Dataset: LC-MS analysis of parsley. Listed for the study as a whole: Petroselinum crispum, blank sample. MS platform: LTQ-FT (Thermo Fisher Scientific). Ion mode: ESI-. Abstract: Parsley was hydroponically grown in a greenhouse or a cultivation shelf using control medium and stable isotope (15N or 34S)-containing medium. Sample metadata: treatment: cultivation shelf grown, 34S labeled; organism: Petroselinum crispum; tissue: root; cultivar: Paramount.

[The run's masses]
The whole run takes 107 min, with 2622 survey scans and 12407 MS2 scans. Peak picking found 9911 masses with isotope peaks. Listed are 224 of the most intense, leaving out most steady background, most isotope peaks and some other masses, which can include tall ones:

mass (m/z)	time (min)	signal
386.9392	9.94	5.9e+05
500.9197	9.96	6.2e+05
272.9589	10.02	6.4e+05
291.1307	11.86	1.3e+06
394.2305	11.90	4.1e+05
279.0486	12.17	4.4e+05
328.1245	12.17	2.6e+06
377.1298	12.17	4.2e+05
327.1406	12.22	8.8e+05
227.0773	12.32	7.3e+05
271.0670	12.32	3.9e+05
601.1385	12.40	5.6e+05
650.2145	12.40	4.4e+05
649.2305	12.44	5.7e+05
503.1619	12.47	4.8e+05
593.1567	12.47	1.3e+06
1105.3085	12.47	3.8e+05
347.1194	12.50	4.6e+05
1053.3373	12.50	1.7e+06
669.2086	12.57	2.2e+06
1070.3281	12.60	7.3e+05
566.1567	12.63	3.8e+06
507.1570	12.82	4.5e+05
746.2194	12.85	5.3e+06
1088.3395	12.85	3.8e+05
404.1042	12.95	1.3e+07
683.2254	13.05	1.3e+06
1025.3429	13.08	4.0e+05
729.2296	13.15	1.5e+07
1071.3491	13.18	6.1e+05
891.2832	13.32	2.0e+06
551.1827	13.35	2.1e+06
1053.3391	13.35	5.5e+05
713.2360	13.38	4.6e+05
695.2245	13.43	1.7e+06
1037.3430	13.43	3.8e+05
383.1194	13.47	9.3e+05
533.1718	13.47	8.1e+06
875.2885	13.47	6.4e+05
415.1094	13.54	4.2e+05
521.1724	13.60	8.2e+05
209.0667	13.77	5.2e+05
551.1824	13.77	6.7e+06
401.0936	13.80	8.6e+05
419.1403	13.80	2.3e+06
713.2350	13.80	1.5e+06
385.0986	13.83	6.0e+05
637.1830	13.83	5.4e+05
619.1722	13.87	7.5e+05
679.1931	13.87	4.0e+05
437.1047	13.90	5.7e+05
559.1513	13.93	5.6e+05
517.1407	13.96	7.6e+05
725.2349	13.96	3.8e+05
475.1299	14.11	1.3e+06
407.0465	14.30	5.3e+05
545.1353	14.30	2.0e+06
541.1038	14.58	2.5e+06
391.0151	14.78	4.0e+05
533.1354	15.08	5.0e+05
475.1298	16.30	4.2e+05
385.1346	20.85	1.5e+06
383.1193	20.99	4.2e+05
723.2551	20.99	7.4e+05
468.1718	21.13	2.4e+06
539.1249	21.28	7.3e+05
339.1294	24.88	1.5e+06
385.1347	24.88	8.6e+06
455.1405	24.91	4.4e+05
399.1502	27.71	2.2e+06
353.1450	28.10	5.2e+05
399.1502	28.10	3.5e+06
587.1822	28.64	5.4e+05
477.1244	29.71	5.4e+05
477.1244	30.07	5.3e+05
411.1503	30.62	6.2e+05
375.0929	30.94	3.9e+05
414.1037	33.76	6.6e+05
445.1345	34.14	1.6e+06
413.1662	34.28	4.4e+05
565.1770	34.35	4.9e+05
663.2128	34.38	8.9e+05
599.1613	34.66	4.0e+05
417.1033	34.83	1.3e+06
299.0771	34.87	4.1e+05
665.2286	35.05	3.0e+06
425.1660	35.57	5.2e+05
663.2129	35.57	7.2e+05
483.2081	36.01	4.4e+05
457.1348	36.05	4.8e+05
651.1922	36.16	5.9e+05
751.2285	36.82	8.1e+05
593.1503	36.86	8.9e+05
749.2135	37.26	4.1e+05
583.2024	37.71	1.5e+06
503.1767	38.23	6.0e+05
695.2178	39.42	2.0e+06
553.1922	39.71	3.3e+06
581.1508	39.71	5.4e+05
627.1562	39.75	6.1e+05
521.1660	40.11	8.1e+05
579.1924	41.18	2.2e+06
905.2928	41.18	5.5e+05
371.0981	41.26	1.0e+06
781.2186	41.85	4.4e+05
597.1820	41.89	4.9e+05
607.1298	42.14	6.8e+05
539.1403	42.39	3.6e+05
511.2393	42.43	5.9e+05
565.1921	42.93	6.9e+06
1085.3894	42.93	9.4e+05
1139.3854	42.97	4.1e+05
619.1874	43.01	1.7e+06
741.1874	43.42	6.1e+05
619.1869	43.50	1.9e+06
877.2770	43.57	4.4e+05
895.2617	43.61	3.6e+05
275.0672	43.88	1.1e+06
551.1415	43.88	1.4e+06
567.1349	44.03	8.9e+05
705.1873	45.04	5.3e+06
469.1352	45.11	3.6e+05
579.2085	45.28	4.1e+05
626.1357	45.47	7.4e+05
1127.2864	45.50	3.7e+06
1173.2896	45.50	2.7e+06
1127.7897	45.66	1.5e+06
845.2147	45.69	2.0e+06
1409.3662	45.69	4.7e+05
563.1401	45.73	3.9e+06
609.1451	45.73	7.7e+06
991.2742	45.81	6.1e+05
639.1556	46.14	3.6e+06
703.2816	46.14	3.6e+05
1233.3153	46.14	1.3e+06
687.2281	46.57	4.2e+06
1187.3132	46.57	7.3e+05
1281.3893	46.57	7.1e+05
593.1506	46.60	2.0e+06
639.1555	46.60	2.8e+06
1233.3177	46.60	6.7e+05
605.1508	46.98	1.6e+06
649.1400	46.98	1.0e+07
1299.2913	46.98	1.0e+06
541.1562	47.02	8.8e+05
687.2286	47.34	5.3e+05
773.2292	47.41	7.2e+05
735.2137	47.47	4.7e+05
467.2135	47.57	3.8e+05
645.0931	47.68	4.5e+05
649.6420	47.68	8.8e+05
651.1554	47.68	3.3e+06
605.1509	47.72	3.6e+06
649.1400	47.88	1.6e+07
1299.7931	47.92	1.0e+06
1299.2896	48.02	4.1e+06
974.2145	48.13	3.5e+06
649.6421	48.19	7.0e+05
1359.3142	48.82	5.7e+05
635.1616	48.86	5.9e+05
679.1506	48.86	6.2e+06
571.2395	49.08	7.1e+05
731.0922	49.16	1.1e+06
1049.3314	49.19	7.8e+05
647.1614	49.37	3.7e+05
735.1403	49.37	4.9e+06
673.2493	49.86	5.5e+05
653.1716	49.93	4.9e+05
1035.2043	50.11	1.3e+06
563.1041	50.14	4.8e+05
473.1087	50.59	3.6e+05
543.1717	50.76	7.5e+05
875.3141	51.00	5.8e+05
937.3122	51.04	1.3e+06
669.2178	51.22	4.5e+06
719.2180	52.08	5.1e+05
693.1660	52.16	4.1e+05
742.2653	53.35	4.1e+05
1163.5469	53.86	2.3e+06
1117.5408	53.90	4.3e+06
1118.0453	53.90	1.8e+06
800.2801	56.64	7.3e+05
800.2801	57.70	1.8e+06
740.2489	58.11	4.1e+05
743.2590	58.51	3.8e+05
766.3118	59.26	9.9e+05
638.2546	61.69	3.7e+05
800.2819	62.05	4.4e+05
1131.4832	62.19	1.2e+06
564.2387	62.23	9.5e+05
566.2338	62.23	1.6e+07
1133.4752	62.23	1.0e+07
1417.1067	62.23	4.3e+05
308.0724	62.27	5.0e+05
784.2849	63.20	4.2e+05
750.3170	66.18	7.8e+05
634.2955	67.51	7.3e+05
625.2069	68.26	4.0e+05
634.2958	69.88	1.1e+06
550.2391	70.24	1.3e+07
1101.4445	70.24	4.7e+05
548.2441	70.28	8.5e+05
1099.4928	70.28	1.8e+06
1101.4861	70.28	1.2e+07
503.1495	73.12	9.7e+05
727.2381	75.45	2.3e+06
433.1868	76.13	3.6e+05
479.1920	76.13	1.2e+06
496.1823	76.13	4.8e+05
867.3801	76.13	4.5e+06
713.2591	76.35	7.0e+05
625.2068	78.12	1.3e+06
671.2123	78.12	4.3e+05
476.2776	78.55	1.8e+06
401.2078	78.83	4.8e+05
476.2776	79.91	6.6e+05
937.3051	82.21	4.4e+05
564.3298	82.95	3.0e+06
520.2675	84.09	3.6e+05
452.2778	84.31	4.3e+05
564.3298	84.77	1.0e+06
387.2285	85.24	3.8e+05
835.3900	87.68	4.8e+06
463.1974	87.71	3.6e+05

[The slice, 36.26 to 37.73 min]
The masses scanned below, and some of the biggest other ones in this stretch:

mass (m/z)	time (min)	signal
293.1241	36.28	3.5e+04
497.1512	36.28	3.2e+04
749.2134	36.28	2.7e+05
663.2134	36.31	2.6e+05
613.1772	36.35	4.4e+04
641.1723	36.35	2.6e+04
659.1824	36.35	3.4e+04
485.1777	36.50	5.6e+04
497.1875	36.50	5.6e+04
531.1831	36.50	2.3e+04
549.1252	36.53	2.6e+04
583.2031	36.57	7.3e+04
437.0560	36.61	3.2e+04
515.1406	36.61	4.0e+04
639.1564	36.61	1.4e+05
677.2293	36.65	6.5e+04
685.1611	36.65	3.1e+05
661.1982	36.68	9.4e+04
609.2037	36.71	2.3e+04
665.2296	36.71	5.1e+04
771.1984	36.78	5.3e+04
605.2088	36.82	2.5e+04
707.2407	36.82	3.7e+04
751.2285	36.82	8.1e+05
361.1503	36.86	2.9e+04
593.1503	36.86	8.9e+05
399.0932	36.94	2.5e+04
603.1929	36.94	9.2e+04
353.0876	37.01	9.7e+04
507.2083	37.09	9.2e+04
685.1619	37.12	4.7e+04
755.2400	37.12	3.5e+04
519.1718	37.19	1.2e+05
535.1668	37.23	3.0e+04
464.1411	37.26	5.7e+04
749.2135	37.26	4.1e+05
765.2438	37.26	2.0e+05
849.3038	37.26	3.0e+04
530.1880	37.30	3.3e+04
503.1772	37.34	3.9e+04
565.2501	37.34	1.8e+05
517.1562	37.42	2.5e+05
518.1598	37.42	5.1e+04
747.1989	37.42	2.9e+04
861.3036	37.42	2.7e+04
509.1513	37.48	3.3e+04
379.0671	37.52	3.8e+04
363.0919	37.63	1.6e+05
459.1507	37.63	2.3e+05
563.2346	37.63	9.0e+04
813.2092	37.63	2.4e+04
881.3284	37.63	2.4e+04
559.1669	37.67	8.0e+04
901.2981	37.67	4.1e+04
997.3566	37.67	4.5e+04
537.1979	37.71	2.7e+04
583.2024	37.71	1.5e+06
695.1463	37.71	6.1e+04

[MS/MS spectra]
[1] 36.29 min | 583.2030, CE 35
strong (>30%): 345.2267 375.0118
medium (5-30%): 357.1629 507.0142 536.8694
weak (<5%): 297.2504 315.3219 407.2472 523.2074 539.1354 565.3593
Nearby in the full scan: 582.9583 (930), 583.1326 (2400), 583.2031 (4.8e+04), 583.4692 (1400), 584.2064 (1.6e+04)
Tentative composition C27H35O14-. This scan alone may not settle the call. Much of the strong signal is not assigned to this ion.

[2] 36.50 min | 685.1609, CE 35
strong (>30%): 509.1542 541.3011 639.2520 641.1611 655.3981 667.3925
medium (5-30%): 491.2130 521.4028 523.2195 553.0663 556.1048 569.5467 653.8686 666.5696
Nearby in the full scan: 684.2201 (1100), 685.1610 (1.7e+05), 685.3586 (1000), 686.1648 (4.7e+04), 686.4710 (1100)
Tentative composition C29H33O19-. This scan alone may not settle the call. Much of the strong signal is not assigned to this ion.

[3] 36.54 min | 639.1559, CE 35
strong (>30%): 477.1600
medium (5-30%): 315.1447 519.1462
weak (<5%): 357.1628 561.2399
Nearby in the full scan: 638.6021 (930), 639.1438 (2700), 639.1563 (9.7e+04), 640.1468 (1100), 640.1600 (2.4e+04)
Tentative composition C28H31O17-. Another ion of the same compound would help confirm this.

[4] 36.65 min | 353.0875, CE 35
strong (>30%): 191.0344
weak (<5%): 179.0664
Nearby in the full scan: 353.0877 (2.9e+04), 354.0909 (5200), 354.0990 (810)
Ion C16H17O9-, likely [M-H]- of C16H18O9; structure open. Confidence 0.89.
Peak assignments: 191.0344 = C10H7O4-

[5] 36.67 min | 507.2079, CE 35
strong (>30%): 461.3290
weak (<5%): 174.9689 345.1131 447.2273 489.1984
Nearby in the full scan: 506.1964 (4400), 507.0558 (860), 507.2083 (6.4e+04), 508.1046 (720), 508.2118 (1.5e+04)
Tentative composition C22H35O13-. Much of the strong signal is not assigned to this ion.

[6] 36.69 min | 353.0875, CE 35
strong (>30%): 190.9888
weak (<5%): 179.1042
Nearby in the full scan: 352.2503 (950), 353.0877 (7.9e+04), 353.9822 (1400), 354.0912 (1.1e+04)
Ion formula C16H17O9-; adduct and structure open. This scan alone may not settle the call. Much of the strong signal is not assigned to this ion.

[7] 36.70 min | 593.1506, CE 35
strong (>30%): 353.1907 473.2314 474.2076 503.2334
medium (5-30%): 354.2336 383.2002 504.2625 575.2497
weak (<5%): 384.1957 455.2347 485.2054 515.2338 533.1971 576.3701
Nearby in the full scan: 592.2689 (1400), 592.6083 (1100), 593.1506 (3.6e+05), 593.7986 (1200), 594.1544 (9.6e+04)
Tentative composition C27H29O15-. This scan alone may not settle the call. Much of the strong signal is not assigned to this ion.

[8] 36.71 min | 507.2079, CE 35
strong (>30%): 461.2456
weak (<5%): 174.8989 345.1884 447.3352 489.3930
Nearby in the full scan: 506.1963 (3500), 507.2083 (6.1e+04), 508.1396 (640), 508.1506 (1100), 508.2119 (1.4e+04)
Ion formula C22H35O13-; adduct and structure open. This scan alone may not settle the call. Much of the strong signal is not assigned to this ion.

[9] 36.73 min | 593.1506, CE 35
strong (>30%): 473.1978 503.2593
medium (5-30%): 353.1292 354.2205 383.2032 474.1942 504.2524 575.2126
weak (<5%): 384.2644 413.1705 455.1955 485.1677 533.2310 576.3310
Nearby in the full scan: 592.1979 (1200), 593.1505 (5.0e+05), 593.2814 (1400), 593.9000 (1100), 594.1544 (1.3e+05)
Tentative composition C27H29O15-. This scan alone may not settle the call. Much of the strong signal is not assigned to this ion.

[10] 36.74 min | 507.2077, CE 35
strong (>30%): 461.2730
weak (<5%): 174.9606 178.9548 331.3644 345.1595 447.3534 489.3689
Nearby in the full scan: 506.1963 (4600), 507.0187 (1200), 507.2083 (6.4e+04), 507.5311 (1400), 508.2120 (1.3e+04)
Ion formula C22H35O13-; adduct and structure open. This scan alone may not settle the call. Much of the strong signal is not assigned to this ion.

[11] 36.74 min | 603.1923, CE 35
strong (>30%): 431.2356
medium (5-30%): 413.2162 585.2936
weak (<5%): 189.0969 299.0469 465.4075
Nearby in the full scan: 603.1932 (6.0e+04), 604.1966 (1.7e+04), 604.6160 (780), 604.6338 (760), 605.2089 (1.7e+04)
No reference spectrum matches. Ranked ion formulas (unconfirmed): C30H37O9P2-, score 0.32.

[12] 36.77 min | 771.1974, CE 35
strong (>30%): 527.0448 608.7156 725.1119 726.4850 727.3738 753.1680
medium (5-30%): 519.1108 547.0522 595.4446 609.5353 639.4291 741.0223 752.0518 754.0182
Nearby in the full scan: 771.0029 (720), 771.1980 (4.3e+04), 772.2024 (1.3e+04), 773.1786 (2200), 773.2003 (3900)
Tentative composition C33H39O21-. Much of the strong signal is not assigned to this ion.

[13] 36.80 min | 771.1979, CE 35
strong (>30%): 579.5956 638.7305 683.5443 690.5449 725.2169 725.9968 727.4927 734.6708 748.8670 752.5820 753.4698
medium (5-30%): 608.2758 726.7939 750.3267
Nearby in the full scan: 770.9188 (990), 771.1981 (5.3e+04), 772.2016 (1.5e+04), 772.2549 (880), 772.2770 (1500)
Tentative composition C33H39O21-. This scan alone may not settle the call. Much of the strong signal is not assigned to this ion.

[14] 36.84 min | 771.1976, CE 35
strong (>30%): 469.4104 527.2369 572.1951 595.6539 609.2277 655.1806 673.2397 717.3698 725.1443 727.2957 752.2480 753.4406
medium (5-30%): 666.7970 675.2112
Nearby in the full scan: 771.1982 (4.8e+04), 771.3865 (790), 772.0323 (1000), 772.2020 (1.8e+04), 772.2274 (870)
Tentative composition C33H39O21-. This scan alone may not settle the call. Much of the strong signal is not assigned to this ion.

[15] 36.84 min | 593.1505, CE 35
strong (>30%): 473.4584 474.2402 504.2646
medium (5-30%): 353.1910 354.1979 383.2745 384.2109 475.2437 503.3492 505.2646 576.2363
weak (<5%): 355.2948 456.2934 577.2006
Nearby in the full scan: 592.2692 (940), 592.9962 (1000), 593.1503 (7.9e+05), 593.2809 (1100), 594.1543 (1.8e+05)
Ion formula C27H29O15-; adduct and structure open. This scan alone may not settle the call. Much of the strong signal is not assigned to this ion.

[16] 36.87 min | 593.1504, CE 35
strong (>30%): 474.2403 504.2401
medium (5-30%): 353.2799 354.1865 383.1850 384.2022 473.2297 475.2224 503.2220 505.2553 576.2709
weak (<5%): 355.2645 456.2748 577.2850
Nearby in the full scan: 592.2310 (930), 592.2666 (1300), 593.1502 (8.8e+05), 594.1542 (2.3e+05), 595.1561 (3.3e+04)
Ion formula C27H29O15-; adduct and structure open. This scan alone may not settle the call. Much of the strong signal is not assigned to this ion.

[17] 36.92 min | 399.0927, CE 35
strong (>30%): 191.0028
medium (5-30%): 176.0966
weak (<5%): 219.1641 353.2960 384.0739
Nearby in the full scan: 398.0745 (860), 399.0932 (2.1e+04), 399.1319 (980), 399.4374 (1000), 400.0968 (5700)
This mass peaks at the same time as that of scan 4, and the two masses fit one molecule, C16H18O9, as [M-H]- there and [M+HCOO]- here. So this ion is probably C17H19O11-.

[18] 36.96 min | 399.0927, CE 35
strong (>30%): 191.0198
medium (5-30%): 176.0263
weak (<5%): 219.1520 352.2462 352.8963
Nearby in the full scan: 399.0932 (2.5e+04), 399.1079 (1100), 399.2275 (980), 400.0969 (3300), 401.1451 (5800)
This mass peaks at the same time as that of scan 4, and together they fit one molecule, C16H18O9, as [M-H]- there and [M+HCOO]- here. So this ion is probably C17H19O11-.
Peak assignments: 191.0198 = C6H7O7-

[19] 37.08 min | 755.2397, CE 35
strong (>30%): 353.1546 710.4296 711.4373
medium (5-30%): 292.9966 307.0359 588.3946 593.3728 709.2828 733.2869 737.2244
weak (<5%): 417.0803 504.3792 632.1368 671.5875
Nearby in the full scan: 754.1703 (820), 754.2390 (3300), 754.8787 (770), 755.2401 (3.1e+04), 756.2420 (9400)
Tentative composition C34H43O19-. This scan alone may not settle the call. Much of the strong signal is not assigned to this ion.

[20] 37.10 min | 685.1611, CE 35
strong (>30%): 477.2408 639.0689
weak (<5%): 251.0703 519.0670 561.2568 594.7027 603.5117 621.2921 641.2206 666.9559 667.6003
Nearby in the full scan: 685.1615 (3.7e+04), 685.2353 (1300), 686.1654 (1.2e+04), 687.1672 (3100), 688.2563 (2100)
Tentative composition C29H33O19-. This scan alone may not settle the call. Much of the strong signal is not assigned to this ion.

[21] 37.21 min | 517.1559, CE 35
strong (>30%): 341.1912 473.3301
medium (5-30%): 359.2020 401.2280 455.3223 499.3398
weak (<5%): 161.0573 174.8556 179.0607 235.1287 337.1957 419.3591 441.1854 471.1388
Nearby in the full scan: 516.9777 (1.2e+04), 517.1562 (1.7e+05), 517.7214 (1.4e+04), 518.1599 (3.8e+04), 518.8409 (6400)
Tentative composition C22H29O14-. This scan alone may not settle the call. Much of the strong signal is not assigned to this ion.

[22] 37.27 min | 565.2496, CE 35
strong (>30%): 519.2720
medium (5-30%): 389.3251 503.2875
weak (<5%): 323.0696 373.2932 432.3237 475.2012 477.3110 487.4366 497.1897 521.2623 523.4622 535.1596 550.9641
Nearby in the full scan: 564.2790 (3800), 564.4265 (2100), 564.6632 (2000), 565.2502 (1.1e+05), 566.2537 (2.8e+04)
Tentative composition C25H41O14-. This scan alone may not settle the call. Much of the strong signal is not assigned to this ion.

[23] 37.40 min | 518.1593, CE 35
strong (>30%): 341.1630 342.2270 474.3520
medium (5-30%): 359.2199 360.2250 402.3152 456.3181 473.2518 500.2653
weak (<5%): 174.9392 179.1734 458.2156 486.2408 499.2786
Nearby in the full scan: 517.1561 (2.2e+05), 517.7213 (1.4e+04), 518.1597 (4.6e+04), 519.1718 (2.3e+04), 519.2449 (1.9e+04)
Tentative composition C22H29O14-. What was isolated is the M+1 isotope of that ion.

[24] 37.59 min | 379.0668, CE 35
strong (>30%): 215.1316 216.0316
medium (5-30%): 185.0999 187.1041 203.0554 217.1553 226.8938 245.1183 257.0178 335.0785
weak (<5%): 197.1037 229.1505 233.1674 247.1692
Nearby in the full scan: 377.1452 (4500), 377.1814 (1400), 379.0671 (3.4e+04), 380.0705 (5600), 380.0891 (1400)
Tentative composition C17H15O10-. Much of the strong signal is not assigned to this ion.

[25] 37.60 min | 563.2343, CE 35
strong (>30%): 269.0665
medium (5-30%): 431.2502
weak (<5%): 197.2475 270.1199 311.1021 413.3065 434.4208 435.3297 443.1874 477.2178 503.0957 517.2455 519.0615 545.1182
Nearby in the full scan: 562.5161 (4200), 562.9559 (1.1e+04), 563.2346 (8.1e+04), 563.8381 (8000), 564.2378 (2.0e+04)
Tentative composition C25H39O14-. This scan alone may not settle the call. Confidence 0.80.
Peak assignments: 269.0665 = C12H13O7-

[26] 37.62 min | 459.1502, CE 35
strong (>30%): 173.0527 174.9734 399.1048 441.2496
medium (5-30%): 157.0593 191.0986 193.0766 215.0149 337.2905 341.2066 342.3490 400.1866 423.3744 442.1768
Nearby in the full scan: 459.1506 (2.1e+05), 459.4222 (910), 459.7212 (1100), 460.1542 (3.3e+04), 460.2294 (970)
Ion formula C20H27O12-; adduct and structure open. This scan alone may not settle the call. Much of the strong signal is not assigned to this ion.

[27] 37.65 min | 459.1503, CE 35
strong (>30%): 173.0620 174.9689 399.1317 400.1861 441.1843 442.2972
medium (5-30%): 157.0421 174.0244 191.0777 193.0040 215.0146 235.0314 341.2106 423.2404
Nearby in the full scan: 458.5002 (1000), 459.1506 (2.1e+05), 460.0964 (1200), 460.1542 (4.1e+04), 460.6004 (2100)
Tentative composition C20H27O12-. Much of the strong signal is not assigned to this ion.

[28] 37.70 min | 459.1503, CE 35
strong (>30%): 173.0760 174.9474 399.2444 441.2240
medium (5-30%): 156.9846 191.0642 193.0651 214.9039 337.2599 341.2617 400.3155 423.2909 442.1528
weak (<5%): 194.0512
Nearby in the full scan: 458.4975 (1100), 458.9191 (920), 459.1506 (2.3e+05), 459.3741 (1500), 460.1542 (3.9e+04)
Tentative composition C20H27O12-. This scan alone may not settle the call. Much of the strong signal is not assigned to this ion.

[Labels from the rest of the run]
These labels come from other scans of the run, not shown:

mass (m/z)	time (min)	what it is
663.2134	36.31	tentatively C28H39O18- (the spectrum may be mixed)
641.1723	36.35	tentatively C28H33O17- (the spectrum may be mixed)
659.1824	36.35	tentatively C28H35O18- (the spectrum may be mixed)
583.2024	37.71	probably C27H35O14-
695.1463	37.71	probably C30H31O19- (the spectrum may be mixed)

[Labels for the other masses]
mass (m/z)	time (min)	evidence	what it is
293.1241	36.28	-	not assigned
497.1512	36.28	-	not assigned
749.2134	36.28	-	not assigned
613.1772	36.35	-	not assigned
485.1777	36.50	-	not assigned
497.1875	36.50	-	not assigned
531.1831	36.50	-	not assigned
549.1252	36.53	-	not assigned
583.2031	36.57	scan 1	tentatively C27H35O14- (the spectrum may be mixed)
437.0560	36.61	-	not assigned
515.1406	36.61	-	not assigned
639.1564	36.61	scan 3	tentatively C28H31O17-
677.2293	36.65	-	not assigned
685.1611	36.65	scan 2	tentatively C29H33O19- (the spectrum may be mixed)
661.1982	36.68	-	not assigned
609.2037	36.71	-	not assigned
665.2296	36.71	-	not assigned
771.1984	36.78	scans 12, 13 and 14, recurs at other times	tentatively C33H39O21- (the spectrum may be mixed) (perhaps background, or a peak's tail)
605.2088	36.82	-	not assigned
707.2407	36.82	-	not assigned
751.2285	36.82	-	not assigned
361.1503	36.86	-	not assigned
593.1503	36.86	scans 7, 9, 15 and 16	tentatively C27H29O15- (the spectrum may be mixed)
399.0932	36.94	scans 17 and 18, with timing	probably [M+HCOO]- of the molecule that gives 353.0876 (C16H18O9)
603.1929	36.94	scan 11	not assigned
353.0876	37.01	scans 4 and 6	probably C16H18O9 [M-H]-
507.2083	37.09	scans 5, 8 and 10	tentatively C22H35O13- (the spectrum may be mixed)
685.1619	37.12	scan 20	tentatively C29H33O19- (the spectrum may be mixed)
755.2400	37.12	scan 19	tentatively C34H43O19- (the spectrum may be mixed)
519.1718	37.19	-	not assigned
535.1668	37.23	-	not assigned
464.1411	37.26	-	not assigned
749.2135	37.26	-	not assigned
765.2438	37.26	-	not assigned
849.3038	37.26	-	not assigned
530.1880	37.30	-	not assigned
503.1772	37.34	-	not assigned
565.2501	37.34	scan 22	tentatively C25H41O14- (the spectrum may be mixed)
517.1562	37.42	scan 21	tentatively C22H29O14- (the spectrum may be mixed)
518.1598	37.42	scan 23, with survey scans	probably an isotope peak of 517.1562
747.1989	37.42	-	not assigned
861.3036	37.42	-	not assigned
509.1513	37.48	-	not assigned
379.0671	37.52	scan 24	tentatively C17H15O10- (the spectrum may be mixed)
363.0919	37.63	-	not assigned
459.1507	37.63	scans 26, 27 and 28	probably C20H27O12- (the spectrum may be mixed)
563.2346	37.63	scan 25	tentatively C25H39O14-
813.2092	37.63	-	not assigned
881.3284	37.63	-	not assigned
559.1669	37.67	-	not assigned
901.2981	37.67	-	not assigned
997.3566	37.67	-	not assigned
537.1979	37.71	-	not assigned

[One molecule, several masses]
- At 37.01 min, 2 masses probably come from one molecule, C16H18O9: 353.0876 [M-H]- and 399.0932 [M+HCOO]-.